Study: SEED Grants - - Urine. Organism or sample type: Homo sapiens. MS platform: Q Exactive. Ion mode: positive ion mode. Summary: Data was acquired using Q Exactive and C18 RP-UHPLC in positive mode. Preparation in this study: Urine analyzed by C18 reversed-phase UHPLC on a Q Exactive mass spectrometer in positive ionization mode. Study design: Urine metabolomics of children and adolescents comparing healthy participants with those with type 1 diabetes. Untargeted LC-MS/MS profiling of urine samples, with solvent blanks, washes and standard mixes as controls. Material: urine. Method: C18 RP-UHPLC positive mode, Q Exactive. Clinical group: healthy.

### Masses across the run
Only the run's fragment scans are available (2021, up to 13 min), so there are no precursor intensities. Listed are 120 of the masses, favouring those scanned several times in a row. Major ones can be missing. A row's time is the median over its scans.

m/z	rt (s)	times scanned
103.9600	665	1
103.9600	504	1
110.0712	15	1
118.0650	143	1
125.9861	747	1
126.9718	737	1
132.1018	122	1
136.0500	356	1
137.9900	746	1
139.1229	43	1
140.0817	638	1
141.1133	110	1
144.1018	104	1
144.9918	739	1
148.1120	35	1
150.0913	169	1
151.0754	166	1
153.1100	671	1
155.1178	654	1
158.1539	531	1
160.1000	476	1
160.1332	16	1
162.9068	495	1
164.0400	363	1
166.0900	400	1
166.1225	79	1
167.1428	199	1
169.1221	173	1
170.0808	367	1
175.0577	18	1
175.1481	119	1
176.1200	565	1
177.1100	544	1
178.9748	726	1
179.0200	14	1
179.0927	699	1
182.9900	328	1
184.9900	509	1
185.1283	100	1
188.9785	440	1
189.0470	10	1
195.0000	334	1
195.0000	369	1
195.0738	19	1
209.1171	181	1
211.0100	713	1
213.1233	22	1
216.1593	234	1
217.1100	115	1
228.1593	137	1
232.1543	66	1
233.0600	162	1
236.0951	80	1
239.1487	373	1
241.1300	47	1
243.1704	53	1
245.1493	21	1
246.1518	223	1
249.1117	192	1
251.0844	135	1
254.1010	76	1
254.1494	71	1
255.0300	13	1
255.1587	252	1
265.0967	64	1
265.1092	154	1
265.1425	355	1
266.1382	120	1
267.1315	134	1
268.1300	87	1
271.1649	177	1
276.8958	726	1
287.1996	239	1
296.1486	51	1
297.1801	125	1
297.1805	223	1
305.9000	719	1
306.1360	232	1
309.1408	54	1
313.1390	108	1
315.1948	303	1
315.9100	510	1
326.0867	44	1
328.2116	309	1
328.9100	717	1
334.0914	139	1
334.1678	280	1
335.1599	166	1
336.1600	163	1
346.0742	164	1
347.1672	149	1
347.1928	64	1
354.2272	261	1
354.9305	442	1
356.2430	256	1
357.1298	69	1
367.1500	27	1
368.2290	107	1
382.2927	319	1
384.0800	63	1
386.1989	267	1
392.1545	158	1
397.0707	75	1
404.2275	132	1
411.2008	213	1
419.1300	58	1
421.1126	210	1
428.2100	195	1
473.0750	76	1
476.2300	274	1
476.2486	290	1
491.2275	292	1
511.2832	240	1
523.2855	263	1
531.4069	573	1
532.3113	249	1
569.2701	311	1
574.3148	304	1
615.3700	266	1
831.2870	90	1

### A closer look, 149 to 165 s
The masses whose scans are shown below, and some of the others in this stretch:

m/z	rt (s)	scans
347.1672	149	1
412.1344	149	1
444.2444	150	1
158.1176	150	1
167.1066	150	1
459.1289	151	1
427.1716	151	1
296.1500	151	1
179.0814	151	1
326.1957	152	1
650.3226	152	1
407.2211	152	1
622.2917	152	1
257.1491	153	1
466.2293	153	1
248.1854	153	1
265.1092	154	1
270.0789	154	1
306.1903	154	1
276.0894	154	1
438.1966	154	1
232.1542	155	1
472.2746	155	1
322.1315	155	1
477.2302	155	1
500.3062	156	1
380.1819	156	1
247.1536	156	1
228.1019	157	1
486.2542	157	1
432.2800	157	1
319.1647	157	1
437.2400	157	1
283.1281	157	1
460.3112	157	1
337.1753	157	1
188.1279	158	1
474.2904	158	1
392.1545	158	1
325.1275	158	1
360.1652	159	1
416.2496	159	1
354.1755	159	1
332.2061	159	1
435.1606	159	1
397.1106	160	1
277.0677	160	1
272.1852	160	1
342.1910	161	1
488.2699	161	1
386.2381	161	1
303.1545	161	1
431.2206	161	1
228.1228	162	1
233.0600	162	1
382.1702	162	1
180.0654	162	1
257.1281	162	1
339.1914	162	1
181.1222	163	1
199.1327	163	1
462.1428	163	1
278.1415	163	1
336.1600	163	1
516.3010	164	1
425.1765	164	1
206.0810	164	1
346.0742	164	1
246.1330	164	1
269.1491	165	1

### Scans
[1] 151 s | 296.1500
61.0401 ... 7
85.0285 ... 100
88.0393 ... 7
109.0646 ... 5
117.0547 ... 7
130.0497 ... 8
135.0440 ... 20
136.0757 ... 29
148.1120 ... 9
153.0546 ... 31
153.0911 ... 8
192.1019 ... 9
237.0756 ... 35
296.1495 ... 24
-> Ion formula C15H22NO5+; adduct and structure open.
Fragment ions: 85.0285 = C4H5O2+ | 88.0393 = C3H6NO2+ | 109.0646 = C7H9O+ | 117.0547 = C5H9O3+ | 130.0497 = C5H8NO3+ | 135.0440 = C8H7O2+ | 136.0757 = C8H10NO+ | 148.1120 = C10H14N+ | 153.0546 = C8H9O3+ | 153.0911 = C9H13O2+ | 192.1019 = C11H14NO2+ | 237.0756 = C12H13O5+ | 296.1495 = precursor

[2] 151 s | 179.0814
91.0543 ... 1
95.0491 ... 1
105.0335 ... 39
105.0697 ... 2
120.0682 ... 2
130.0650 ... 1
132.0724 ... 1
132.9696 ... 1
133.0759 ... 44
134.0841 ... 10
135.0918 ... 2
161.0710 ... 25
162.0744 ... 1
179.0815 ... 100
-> Ion formula C9H11N2O2+; adduct and structure open.
Fragment ions: 105.0335 = C7H5O+ | 105.0697 = C8H9+ | 133.0759 = C8H9N2+ | 134.0841 = C8H10N2+• | 135.0918 = C8H11N2+ | 161.0710 = C9H9N2O+ | 179.0815 = precursor

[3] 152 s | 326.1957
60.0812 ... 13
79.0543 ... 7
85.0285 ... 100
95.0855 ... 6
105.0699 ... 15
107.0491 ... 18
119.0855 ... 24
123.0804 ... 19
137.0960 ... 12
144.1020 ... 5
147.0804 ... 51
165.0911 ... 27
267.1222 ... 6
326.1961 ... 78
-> Fragments are those of a acylcarnitine. Mass fits CAR 10:3;O, C17H27NO5, as [M+H]+.
Fragment ions: 60.0812 = C3H10N+ | 79.0543 = C6H7+ | 85.0285 = C4H5O2+ | 95.0855 = C7H11+ | 105.0699 = C8H9+ | 107.0491 = C7H7O+ | 119.0855 = C9H11+ | 123.0804 = C8H11O+ | 137.0960 = C9H13O+ | 144.1020 = C7H14NO2+ | 147.0804 = C10H11O+ | 165.0911 = C10H13O2+ | 267.1222 = C14H19O5+ | 326.1961 = precursor

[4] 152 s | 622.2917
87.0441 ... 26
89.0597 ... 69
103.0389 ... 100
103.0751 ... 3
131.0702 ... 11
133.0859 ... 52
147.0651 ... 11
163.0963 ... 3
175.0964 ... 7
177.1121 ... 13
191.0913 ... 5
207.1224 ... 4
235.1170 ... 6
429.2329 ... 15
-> Ion C24H48NO17+, likely [M+NH4]+ of C24H44O17; structure open. Likely class: Organooxygen compounds.
Fragment ions: 87.0441 = C4H7O2+ | 89.0597 = C4H9O2+ | 103.0389 = C4H7O3+ | 131.0702 = C6H11O3+ | 133.0859 = C6H13O3+ | 147.0651 = C6H11O4+ | 175.0964 = C8H15O4+ | 177.1121 = C8H17O4+ | 191.0913 = C8H15O5+ | 207.1224 = C9H19O5+ | 235.1170 = C10H19O6+ | 429.2329 = C18H37O11+
Candidates for C24H44O17 [M+NH4]+, with the chance of each: O=C(COCCOCCOCCOCCOCCOCCOCCOCCO)OC1OC(C(=O)O)C(O)C(O)C1O (in silico), p=0.14 | none of these, p=0.86

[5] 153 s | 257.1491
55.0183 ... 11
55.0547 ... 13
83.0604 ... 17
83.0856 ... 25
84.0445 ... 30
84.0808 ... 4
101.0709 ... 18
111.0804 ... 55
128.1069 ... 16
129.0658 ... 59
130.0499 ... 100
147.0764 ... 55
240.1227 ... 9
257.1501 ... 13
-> Ion C12H21N2O4+, likely [M+H]+ of C12H20N2O4; structure open. Likely class: Carboxylic acids and derivatives.
Fragment ions: 55.0183 = C3H3O+ | 55.0547 = C4H7+ | 83.0604 = C4H7N2+ | 83.0856 = C6H11+ | 84.0445 = C4H6NO+ | 84.0808 = C5H10N+ | 101.0709 = C4H9N2O+ | 111.0804 = C7H11O+ | 128.1069 = C7H14NO+ | 129.0658 = C5H9N2O2+ | 130.0499 = C5H8NO3+ | 147.0764 = C5H11N2O3+ | 240.1227 = C12H18NO4+ | 257.1501 = precursor
Candidates for C12H20N2O4 [M+H]+, with the chance of each: N(2)-[(2E)-3-methylhex-2-enoyl]-glutamine, CCCC(C)=CC(=O)NC(CCC(N)=O)C(=O)O, p=0.17 | 5-amino-2-(hept-2-enoylamino)-5-oxopentanoic acid, CCCCC=CC(=O)NC(CCC(N)=O)C(=O)O (in silico), p=0.06 | none of these, p=0.77

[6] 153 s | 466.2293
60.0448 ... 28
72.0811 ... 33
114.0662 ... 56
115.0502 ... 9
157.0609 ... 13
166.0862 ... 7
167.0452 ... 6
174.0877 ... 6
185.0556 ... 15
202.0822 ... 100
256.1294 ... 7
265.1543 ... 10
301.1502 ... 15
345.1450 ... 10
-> Ion C21H32N5O7+, likely [M+H]+ of C21H31N5O7; structure open. Likely class: Polypeptides.
Fragment ions: 60.0448 = C2H6NO+ | 72.0811 = C4H10N+ | 114.0662 = C4H8N3O+ | 115.0502 = C4H7N2O2+ | 157.0609 = C6H9N2O3+ | 166.0862 = C9H12NO2+ | 167.0452 = C7H7N2O3+ | 174.0877 = C6H12N3O3+ | 185.0556 = C7H9N2O4+ | 202.0822 = C7H12N3O4+ | 256.1294 = C11H18N3O4+ | 265.1543 = C14H21N2O3+ | 301.1502 = C12H21N4O5+ | 345.1450 = C18H21N2O5+
Candidates for C21H31N5O7 [M+H]+, with the chance of each: CC(C)C(NC(=O)C(CC(N)=O)NC(=O)C(N)CO)C(=O)NC(Cc1ccccc1)C(=O)O (in silico), p=0.22 | none of these, p=0.78

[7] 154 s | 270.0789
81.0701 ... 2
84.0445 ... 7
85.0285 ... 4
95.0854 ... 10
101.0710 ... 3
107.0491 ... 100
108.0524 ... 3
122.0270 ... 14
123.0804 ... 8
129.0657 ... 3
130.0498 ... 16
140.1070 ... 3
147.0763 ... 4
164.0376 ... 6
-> Ion C12H16NO4S+, likely [M+H]+ of C12H15NO4S; structure open. Likely class: Carboxylic acids and derivatives.
Fragment ions: 84.0445 = C4H6NO+ | 95.0854 = C7H11+ | 107.0491 = C7H7O+ | 122.0270 = C3H8NO2S+ | 123.0804 = C8H11O+ | 130.0498 = C5H8NO3+ | 164.0376 = C5H10NO3S+

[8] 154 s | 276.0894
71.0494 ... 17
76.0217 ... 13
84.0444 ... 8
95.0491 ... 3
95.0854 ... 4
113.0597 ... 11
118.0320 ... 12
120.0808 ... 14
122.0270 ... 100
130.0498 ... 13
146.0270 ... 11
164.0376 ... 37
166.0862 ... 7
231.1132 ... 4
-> Ion C11H18NO5S+, likely [M+H]+ of C11H17NO5S; structure open. Likely class: Carboxylic acids and derivatives.
Fragment ions: 71.0494 = C4H7O+ | 76.0217 = C2H6NS+ | 84.0444 = C4H6NO+ | 113.0597 = C6H9O2+ | 118.0320 = C4H8NOS+ | 120.0808 = C8H10N+ | 122.0270 = C3H8NO2S+ | 130.0498 = C5H8NO3+ | 146.0270 = C5H8NO2S+ | 164.0376 = C5H10NO3S+ | 166.0862 = C9H12NO2+
Candidates for C11H17NO5S [M+H]+, with the chance of each: CC=CC(CC(=O)O)SCC(NC(C)=O)C(=O)O (in silico), p=0.17 | 6-[(2S)-2-acetamido-2-carboxyethyl]sulfanylhex-3-enoic acid, CC(=O)NC(CSCCC=CCC(=O)O)C(=O)O, p=0.05 | none of these, p=0.78

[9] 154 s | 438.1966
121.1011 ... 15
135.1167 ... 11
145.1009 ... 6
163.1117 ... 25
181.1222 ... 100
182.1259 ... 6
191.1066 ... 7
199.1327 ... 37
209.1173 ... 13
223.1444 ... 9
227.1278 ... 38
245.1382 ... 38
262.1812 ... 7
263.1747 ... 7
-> Ion C18H32NO11+, likely [M+NH4]+ of C18H28O11; structure open.
Fragment ions: 121.1011 = C9H13+ | 135.1167 = C10H15+ | 145.1009 = C11H13+ | 163.1117 = C11H15O+ | 181.1222 = C11H17O2+ | 191.1066 = C12H15O2+ | 199.1327 = C11H19O3+ | 209.1173 = C12H17O3+ | 227.1278 = C12H19O4+ | 245.1382 = C12H21O5+ | 262.1812 = C16H24NO2+

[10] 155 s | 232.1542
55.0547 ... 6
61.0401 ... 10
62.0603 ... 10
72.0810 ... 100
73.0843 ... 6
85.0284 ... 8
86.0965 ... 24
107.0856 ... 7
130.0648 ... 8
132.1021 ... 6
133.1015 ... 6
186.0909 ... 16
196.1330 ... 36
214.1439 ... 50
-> Ion formula C11H22NO4+; adduct and structure open.
Fragment ions: 55.0547 = C4H7+ | 62.0603 = C2H8NO+ | 72.0810 = C4H10N+ | 85.0284 = C4H5O2+ | 86.0965 = C5H12N+ | 107.0856 = C8H11+ | 130.0648 = C9H8N+ | 132.1021 = C6H14NO2+ | 133.1015 = C10H13+ | 196.1330 = C11H18NO2+ | 214.1439 = C11H20NO3+

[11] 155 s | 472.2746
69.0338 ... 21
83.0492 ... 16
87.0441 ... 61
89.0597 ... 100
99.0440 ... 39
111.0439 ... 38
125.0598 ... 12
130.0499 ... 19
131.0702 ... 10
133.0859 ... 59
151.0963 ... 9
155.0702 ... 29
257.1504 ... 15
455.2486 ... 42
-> Ion C20H42NO11+, likely [M+NH4]+ of C20H38O11; structure open.
Fragment ions: 69.0338 = C4H5O+ | 83.0492 = C5H7O+ | 87.0441 = C4H7O2+ | 89.0597 = C4H9O2+ | 99.0440 = C5H7O2+ | 111.0439 = C6H7O2+ | 125.0598 = C7H9O2+ | 131.0702 = C6H11O3+ | 133.0859 = C6H13O3+ | 151.0963 = C6H15O4+ | 155.0702 = C8H11O3+ | 455.2486 = C20H39O11+
Candidates for C20H38O11 [M+NH4]+, with the chance of each: OCCOCCOCCOCCOC1COC2C(OCCOCCOCCO)COC12 (in silico), p=0.12 | OCCOCCOCCOCCOC=COC=COCCOCCOCCOCCO (in silico), p=0.03 | none of these, p=0.85

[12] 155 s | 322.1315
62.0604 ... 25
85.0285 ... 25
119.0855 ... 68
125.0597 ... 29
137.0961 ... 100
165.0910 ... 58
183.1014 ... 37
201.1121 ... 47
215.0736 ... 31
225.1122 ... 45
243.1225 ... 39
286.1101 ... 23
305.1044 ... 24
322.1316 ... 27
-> Ion C13H24NO6S+, likely [M+H]+ of C13H23NO6S; structure open.
Fragment ions: 62.0604 = C2H8NO+ | 85.0285 = C4H5O2+ | 119.0855 = C9H11+ | 125.0597 = C7H9O2+ | 137.0961 = C9H13O+ | 165.0910 = C10H13O2+ | 183.1014 = C10H15O3+ | 201.1121 = C10H17O4+ | 215.0736 = C10H15O3S+ | 225.1122 = C12H17O4+ | 243.1225 = C12H19O5+ | 286.1101 = C13H20NO4S+ | 305.1044 = C13H21O6S+ | 322.1316 = precursor
Candidates for C13H23NO6S [M+H]+, with the chance of each: NC(CSC(CCCCCCC(=O)O)CC(=O)O)C(=O)O (in silico), p=0.11 | none of these, p=0.89

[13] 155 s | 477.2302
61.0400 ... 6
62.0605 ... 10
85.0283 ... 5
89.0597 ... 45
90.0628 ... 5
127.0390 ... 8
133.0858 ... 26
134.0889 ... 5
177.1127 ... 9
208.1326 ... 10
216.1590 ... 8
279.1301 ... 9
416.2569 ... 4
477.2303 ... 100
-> Comes out with scan 11, and together they fit one molecule, C20H38O11, as [M+NH4]+ there and [M+Na]+ here. That would make the ion C20H38NaO11+.
Fragment ions: 85.0283 = C4H5O2+ | 89.0597 = C4H9O2+ | 127.0390 = C6H7O3+ | 133.0858 = C6H13O3+ | 177.1127 = C8H17O4+ | 477.2303 = precursor

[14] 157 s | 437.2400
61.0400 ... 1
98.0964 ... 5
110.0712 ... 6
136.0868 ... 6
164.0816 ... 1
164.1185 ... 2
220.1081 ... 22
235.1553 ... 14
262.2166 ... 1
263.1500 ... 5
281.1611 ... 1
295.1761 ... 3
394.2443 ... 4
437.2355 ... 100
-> Ranked ion formulas (unconfirmed): C21H33N4O6+ 0.16. Low-mass fragments fit 136.0868 C7H10N3+, 110.0712 C5H8N3+, 98.0964 C6H12N+. Commonly read as 110.0712 (histidine immonium), though other structures fit.

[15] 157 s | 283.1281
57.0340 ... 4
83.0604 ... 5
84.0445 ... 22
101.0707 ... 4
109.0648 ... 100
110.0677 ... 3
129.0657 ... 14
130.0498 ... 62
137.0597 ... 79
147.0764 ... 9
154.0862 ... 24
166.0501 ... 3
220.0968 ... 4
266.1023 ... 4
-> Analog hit: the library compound | CC=CC=CC(=O)NC(CCC(N)=O)C(=O)O | [M+H]+ | delta +42.0106 | +C2H2O. Ion C13H19N2O5+, neutral C13H18N2O5. The link is tentative.
Fragment ions: 57.0340 = C3H5O+ | 83.0604 = C4H7N2+ | 84.0445 = C4H6NO+ | 101.0707 = C4H9N2O+ | 109.0648 = C7H9O+ | 129.0657 = C5H9N2O2+ | 130.0498 = C5H8NO3+ | 137.0597 = C8H9O2+ | 147.0764 = C5H11N2O3+ | 154.0862 = C8H12NO2+ | 266.1023 = C13H16NO5+

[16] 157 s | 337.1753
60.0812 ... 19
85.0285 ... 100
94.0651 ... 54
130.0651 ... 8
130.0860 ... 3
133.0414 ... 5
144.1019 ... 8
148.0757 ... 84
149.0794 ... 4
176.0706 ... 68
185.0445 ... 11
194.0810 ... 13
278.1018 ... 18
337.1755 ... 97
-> Ion C17H25N2O5+, likely [M+H]+ of C17H24N2O5; structure open.
Fragment ions: 60.0812 = C3H10N+ | 85.0285 = C4H5O2+ | 94.0651 = C6H8N+ | 130.0651 = C9H8N+ | 144.1019 = C7H14NO2+ | 148.0757 = C9H10NO+ | 176.0706 = C10H10NO2+ | 185.0445 = C8H9O5+ | 194.0810 = C10H12NO3+ | 278.1018 = C14H16NO5+ | 337.1755 = precursor
Candidates for C17H24N2O5 [M+H]+, with the chance of each: C[N+](C)(C)CC(CC(=O)[O-])OC(=O)CCC(=O)Nc1ccccc1 (in silico), p=0.22 | none of these, p=0.78

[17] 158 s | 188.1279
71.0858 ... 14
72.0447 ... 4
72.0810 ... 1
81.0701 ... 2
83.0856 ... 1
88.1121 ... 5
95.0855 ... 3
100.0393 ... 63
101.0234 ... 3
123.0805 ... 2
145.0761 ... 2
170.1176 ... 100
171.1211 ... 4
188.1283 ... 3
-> Ion C9H18NO3+, likely [M+H]+ of C9H17NO3; structure open. Likely class: Fatty Acyls.
Fragment ions: 71.0858 = C5H11+ | 72.0447 = C3H6NO+ | 88.1121 = C5H14N+ | 100.0393 = C4H6NO2+ | 170.1176 = C9H16NO2+ | 188.1283 = precursor
Candidates for C9H17NO3 [M+H]+, with the chance of each: 4-oxo-4-(pentylamino)butanoic acid, CCCCCNC(=O)CCC(=O)O, p=0.41 | none of these, p=0.59

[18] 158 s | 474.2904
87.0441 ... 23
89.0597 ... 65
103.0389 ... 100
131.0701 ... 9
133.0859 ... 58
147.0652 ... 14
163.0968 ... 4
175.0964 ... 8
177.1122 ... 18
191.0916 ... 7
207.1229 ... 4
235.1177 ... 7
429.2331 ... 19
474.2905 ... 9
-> Ion C20H44NO11+, likely [M+NH4]+ of C20H40O11; structure open.
Fragment ions: 87.0441 = C4H7O2+ | 89.0597 = C4H9O2+ | 103.0389 = C4H7O3+ | 131.0701 = C6H11O3+ | 133.0859 = C6H13O3+ | 147.0652 = C6H11O4+ | 163.0968 = C7H15O4+ | 175.0964 = C8H15O4+ | 177.1122 = C8H17O4+ | 191.0916 = C8H15O5+ | 235.1177 = C10H19O6+ | 429.2331 = C18H37O11+ | 474.2905 = precursor
Candidates for C20H40O11 [M+NH4]+, with the chance of each: CCOC(=O)COCCOCCOCCOCCOCCOCCOCCOCCO (in silico), p=0.19 | none of these, p=0.81

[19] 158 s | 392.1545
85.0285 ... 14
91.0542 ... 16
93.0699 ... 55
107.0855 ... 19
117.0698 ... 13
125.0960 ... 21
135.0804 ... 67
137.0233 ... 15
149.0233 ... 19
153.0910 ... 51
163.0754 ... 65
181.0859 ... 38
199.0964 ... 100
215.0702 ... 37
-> Ion C16H26NO10+, likely [M+NH4]+ of C16H22O10; structure open.
Fragment ions: 85.0285 = C4H5O2+ | 91.0542 = C7H7+ | 93.0699 = C7H9+ | 107.0855 = C8H11+ | 117.0698 = C9H9+ | 125.0960 = C8H13O+ | 135.0804 = C9H11O+ | 137.0233 = C7H5O3+ | 149.0233 = C8H5O3+ | 153.0910 = C9H13O2+ | 163.0754 = C10H11O2+ | 181.0859 = C10H13O3+ | 199.0964 = C10H15O4+ | 215.0702 = C13H11O3+

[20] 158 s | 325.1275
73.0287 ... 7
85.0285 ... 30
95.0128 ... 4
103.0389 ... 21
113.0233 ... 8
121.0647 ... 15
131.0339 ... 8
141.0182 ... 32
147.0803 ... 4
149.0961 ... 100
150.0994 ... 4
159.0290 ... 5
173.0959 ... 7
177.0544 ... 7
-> Ion formula C16H21O7+; adduct and structure open. Likely class: Organooxygen compounds.
Fragment ions: 73.0287 = C3H5O2+ | 85.0285 = C4H5O2+ | 95.0128 = C5H3O2+ | 103.0389 = C4H7O3+ | 113.0233 = C5H5O3+ | 121.0647 = C8H9O+ | 131.0339 = C5H7O4+ | 141.0182 = C6H5O4+ | 147.0803 = C10H11O+ | 149.0961 = C10H13O+ | 159.0290 = C6H7O5+ | 173.0959 = C12H13O+ | 177.0544 = C10H9O3+

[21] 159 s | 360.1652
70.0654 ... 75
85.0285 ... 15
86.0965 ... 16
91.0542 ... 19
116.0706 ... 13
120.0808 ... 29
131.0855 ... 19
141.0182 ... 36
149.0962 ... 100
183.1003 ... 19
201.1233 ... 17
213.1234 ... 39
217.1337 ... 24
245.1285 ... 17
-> Tentative composition C16H26NO8+.
Fragment ions: 85.0285 = C4H5O2+ | 91.0542 = C7H7+ | 131.0855 = C10H11+ | 141.0182 = C6H5O4+ | 149.0962 = C10H13O+

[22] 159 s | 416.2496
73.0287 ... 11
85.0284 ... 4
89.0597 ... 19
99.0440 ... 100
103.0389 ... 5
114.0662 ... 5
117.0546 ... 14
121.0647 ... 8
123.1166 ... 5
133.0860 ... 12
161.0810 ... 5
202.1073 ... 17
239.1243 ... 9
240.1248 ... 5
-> Ion C17H38NO10+, likely [M+NH4]+ of C17H34O10; structure open. This scan alone may not settle the call.
Fragment ions: 73.0287 = C3H5O2+ | 89.0597 = C4H9O2+ | 99.0440 = C5H7O2+ | 103.0389 = C4H7O3+ | 117.0546 = C5H9O3+ | 121.0647 = C8H9O+ | 123.1166 = C9H15+ | 133.0860 = C6H13O3+ | 161.0810 = C7H13O4+ | 202.1073 = C9H16NO4+
Candidates for C17H34O10 [M+NH4]+, with the chance of each: O=C(O)CCOCCOCCOCCOCCOCCOCCOCCO, p=0.21 | O=C(CCOCCOCCOCCOCCOCCOCCO)OCCO (in silico), p=0.04 | none of these, p=0.75

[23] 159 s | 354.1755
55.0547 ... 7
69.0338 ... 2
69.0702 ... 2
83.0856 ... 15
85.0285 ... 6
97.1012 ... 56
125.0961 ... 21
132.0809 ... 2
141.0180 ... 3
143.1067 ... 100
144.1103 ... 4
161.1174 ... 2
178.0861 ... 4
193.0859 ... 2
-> Ion C14H28NO9+, likely [M+NH4]+ of C14H24O9; structure open.
Fragment ions: 55.0547 = C4H7+ | 83.0856 = C6H11+ | 85.0285 = C4H5O2+ | 97.1012 = C7H13+ | 125.0961 = C8H13O+ | 143.1067 = C8H15O2+

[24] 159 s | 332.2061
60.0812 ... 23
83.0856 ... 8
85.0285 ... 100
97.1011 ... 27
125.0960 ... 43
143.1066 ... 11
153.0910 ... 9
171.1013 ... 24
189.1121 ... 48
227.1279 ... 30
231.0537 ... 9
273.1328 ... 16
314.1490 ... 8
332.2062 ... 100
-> Fragments are those of a acylcarnitine. Mass fits CAR 9:1;O2, C16H29NO6, as [M+H]+.
Fragment ions: 60.0812 = C3H10N+ | 83.0856 = C6H11+ | 85.0285 = C4H5O2+ | 97.1011 = C7H13+ | 125.0960 = C8H13O+ | 143.1066 = C8H15O2+ | 153.0910 = C9H13O2+ | 171.1013 = C9H15O3+ | 189.1121 = C9H17O4+ | 227.1279 = C12H19O4+ | 273.1328 = C13H21O6+ | 332.2062 = precursor

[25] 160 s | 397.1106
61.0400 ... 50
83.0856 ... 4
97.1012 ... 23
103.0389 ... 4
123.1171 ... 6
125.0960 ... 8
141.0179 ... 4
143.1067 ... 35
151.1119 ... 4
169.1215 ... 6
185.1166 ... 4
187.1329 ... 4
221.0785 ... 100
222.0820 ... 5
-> Comes out with scan 19, and the two masses fit one molecule, C16H22O10, as [M+NH4]+ there and [M+Na]+ here. That would make the ion C16H22NaO10+.
Fragment ions: 97.1012 = C7H13+ | 123.1171 = C9H15+ | 125.0960 = C8H13O+ | 143.1067 = C8H15O2+ | 169.1215 = C10H17O2+ | 187.1329 = C10H19O3+ | 221.0785 = C10H14NaO4+

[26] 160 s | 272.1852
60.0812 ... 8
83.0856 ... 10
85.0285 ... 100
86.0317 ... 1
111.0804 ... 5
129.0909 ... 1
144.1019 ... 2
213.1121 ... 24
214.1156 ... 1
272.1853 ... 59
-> Level 3: CAR 7:1 | C14H25NO4 | [M+H]+.
Fragment ions: 60.0812 = C3H10N+ | 83.0856 = C6H11+ | 85.0285 = C4H5O2+ | 111.0804 = C7H11O+ | 213.1121 = C11H17O4+ | 272.1853 = precursor

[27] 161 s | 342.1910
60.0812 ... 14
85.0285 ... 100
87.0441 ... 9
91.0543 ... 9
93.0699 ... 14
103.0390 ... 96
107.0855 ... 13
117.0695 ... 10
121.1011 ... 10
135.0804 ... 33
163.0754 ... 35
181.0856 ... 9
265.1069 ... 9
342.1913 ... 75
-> Fragments are those of a acylcarnitine. Mass fits CAR 10:3;O2, C17H27NO6, as [M+H]+. Only the carbons, unsaturation and extra oxygens of the chain are known.
Fragment ions: 60.0812 = C3H10N+ | 85.0285 = C4H5O2+ | 87.0441 = C4H7O2+ | 91.0543 = C7H7+ | 93.0699 = C7H9+ | 103.0390 = C4H7O3+ | 107.0855 = C8H11+ | 117.0695 = C9H9+ | 121.1011 = C9H13+ | 135.0804 = C9H11O+ | 163.0754 = C10H11O2+ | 181.0856 = C10H13O3+ | 265.1069 = C14H17O5+ | 342.1913 = precursor

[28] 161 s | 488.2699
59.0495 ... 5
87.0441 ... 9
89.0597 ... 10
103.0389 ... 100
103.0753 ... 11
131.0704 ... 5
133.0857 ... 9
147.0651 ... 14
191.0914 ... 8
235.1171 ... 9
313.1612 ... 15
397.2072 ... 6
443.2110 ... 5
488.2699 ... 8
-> Ion C20H42NO12+, likely [M+NH4]+ of C20H38O12; structure open. Likely class: Carboxylic acids and derivatives.
Fragment ions: 59.0495 = C3H7O+ | 87.0441 = C4H7O2+ | 89.0597 = C4H9O2+ | 103.0389 = C4H7O3+ | 103.0753 = C5H11O2+ | 131.0704 = C6H11O3+ | 133.0857 = C6H13O3+ | 147.0651 = C6H11O4+ | 191.0914 = C8H15O5+ | 235.1171 = C10H19O6+ | 397.2072 = C17H33O10+ | 443.2110 = C18H35O12+ | 488.2699 = precursor
Candidates for C20H38O12 [M+NH4]+, with the chance of each: CCOC(=O)COCCOCCOCCOCCOCCOCCOCCOCC(=O)O (in silico), p=0.15 | COC(=O)CCOCCOCCOCCOCCOCCOCCOCCOCC(=O)O, p=0.13 | COC(=O)COCCOCCOCCOCCOCCOCCOCCOCC(=O)OC, p=0.04 | CC(=O)OCCOCCOCCOCCOCCOCCOCCOCCOCC(=O)O, p=0.03 | none of these, p=0.65

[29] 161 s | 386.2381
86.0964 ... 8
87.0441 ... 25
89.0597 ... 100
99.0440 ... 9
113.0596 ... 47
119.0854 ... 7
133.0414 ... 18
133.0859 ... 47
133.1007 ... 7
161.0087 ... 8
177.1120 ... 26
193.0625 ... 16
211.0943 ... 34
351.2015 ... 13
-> Ion C16H36NO9+, likely [M+NH4]+ of C16H32O9; structure open.
Fragment ions: 87.0441 = C4H7O2+ | 89.0597 = C4H9O2+ | 99.0440 = C5H7O2+ | 113.0596 = C6H9O2+ | 119.0854 = C9H11+ | 133.0859 = C6H13O3+ | 133.1007 = C10H13+ | 161.0087 = C5H5O6+ | 177.1120 = C8H17O4+ | 351.2015 = C16H31O8+

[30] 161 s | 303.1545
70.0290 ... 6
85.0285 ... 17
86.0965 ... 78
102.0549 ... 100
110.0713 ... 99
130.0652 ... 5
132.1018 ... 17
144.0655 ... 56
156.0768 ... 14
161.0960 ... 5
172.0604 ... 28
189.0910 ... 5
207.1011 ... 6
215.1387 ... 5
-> Ion C13H23N2O6+, likely [M+H]+ of C13H22N2O6; structure open.
Fragment ions: 70.0290 = C3H4NO+ | 85.0285 = C4H5O2+ | 86.0965 = C5H12N+ | 102.0549 = C4H8NO2+ | 130.0652 = C9H8N+ | 132.1018 = C6H14NO2+ | 144.0655 = C6H10NO3+ | 161.0960 = C11H13O+ | 172.0604 = C7H10NO4+ | 189.0910 = C12H13O2+ | 207.1011 = C12H15O3+ | 215.1387 = C10H19N2O3+

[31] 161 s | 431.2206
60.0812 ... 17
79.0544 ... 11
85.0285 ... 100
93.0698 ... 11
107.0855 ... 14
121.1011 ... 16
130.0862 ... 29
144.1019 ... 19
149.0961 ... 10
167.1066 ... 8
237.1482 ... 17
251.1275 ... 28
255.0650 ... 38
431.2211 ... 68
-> Tentative composition C20H35N2O6S+.
Fragment ions: 60.0812 = C3H10N+ | 79.0544 = C6H7+ | 85.0285 = C4H5O2+ | 93.0698 = C7H9+ | 107.0855 = C8H11+ | 121.1011 = C9H13+ | 130.0862 = C6H12NO2+ | 144.1019 = C7H14NO2+ | 149.0961 = C10H13O+ | 167.1066 = C10H15O2+ | 237.1482 = C14H21O3+ | 251.1275 = C14H19O4+ | 255.0650 = C7H15N2O6S+ | 431.2211 = precursor

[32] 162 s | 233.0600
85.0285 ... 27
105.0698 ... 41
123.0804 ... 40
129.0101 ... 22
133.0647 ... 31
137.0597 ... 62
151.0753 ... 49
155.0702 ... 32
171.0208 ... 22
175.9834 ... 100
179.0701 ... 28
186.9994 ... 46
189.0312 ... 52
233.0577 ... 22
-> Low-mass fragments fit 155.0702 C8H11O3+, 85.0285 C4H5O2+.

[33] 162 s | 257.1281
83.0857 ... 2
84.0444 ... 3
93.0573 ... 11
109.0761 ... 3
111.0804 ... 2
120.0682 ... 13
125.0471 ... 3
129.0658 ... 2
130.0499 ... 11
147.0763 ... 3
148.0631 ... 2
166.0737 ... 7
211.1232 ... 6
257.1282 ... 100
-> Tentative composition C15H17N2O2+.
Fragment ions: 83.0857 = C6H11+ | 84.0444 = C4H6NO+ | 93.0573 = C6H7N+• | 109.0761 = C6H9N2+ | 111.0804 = C7H11O+ | 120.0682 = C7H8N2+• | 125.0471 = C6H7NO2+• | 129.0658 = C5H9N2O2+ | 148.0631 = C8H8N2O+• | 166.0737 = C8H10N2O2+• | 211.1232 = C14H15N2+ | 257.1282 = precursor

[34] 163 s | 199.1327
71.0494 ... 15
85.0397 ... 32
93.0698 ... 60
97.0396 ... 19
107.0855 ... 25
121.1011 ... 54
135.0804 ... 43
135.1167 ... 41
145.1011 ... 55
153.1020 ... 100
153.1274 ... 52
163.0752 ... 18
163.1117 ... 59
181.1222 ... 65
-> Ion C11H19O3+, likely [M+H]+ of C11H18O3; structure open.
Fragment ions: 71.0494 = C4H7O+ | 93.0698 = C7H9+ | 107.0855 = C8H11+ | 121.1011 = C9H13+ | 135.0804 = C9H11O+ | 135.1167 = C10H15+ | 145.1011 = C11H13+ | 153.1274 = C10H17O+ | 163.1117 = C11H15O+ | 181.1222 = C11H17O2+

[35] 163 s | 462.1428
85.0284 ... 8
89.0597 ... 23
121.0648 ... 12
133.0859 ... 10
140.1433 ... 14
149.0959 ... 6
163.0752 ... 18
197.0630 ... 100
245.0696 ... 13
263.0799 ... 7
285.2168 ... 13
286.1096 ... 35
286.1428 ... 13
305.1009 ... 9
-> Losses from the precursor: C6H8O6 to 286.1096. Low-mass fragments fit 140.1433 C9H18N+, 133.0859 C6H13O3+, 121.0648 C8H9O+, 89.0597 C4H9O2+, 85.0284 C4H5O2+. Commonly read as 89.0597 (polyethylene glycol unit), though other structures fit.

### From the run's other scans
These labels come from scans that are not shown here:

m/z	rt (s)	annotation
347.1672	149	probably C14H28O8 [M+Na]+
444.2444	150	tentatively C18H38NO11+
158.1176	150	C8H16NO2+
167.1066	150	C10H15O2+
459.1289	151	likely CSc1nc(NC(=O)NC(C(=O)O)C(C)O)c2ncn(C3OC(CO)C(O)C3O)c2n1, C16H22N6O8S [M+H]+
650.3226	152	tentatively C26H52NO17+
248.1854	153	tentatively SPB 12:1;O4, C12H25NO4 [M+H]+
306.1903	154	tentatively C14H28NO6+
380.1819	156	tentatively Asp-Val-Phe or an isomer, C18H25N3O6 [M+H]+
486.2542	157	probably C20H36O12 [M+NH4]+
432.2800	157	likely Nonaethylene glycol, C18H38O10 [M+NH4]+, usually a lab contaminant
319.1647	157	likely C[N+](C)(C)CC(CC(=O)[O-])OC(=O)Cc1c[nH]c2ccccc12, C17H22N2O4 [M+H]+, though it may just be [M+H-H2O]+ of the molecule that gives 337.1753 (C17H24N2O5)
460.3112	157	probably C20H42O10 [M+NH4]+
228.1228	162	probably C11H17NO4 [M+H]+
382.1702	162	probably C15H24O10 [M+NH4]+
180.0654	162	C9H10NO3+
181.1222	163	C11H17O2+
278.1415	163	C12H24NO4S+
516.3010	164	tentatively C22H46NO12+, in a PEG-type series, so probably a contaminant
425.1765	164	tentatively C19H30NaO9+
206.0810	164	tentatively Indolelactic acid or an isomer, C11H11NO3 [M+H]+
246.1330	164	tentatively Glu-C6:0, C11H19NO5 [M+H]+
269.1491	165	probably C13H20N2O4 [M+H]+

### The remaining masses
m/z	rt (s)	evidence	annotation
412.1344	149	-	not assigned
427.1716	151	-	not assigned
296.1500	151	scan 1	C15H22NO5+
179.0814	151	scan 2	C9H11N2O2+
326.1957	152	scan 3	CAR 10:3;O, C17H27NO5 [M+H]+
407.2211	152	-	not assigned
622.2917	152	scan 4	probably C24H44O17 [M+NH4]+
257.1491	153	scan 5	probably C12H20N2O4 [M+H]+
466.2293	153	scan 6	probably C21H31N5O7 [M+H]+
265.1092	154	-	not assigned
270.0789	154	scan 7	probably C12H15NO4S [M+H]+
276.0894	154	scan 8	probably C11H17NO5S [M+H]+
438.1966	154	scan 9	probably C18H28O11 [M+NH4]+
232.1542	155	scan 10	C11H22NO4+
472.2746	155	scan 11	probably C20H38O11 [M+NH4]+, in a PEG-type series, so probably a contaminant
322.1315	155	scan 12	probably C13H23NO6S [M+H]+
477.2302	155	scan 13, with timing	probably [M+Na]+ of the molecule that gives 472.2746 (C20H38O11), in a PEG-type series, so probably a contaminant
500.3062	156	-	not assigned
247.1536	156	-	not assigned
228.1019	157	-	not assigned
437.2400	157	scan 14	not assigned
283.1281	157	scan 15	probably C13H18N2O5 [M+H]+
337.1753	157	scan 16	probably C17H24N2O5 [M+H]+
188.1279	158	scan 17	probably C9H17NO3 [M+H]+
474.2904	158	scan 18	probably C20H40O11 [M+NH4]+, in a PEG-type series, so probably a contaminant
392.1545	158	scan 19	probably C16H22O10 [M+NH4]+
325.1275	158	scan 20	C16H21O7+
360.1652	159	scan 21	tentatively C16H26NO8+
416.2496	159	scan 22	probably C17H34O10 [M+NH4]+
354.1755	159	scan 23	probably C14H24O9 [M+NH4]+
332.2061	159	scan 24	CAR 9:1;O2, C16H29NO6 [M+H]+
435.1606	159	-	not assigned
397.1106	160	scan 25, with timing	probably [M+Na]+ of the molecule that gives 392.1545 (C16H22O10)
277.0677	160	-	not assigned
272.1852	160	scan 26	CAR 7:1, C14H25NO4 [M+H]+
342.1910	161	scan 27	CAR 10:3;O2, C17H27NO6 [M+H]+
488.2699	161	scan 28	probably C20H38O12 [M+NH4]+
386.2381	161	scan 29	probably C16H32O9 [M+NH4]+, in a PEG-type series, so probably a contaminant
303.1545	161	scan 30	probably C13H22N2O6 [M+H]+
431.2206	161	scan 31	tentatively C20H35N2O6S+
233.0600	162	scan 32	not assigned
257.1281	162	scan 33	tentatively C15H17N2O2+
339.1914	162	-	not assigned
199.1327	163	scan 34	probably C11H18O3 [M+H]+
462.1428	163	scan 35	not assigned
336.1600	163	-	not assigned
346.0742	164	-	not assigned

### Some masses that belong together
- At 155 s, 2 masses probably come from one molecule, C20H38O11, in a PEG-type series, so probably a contaminant: 472.2746 [M+NH4]+ and 477.2302 [M+Na]+.
- At 158 s, 2 masses probably come from one molecule, C16H22O10: 392.1545 [M+NH4]+ and 397.1106 [M+Na]+.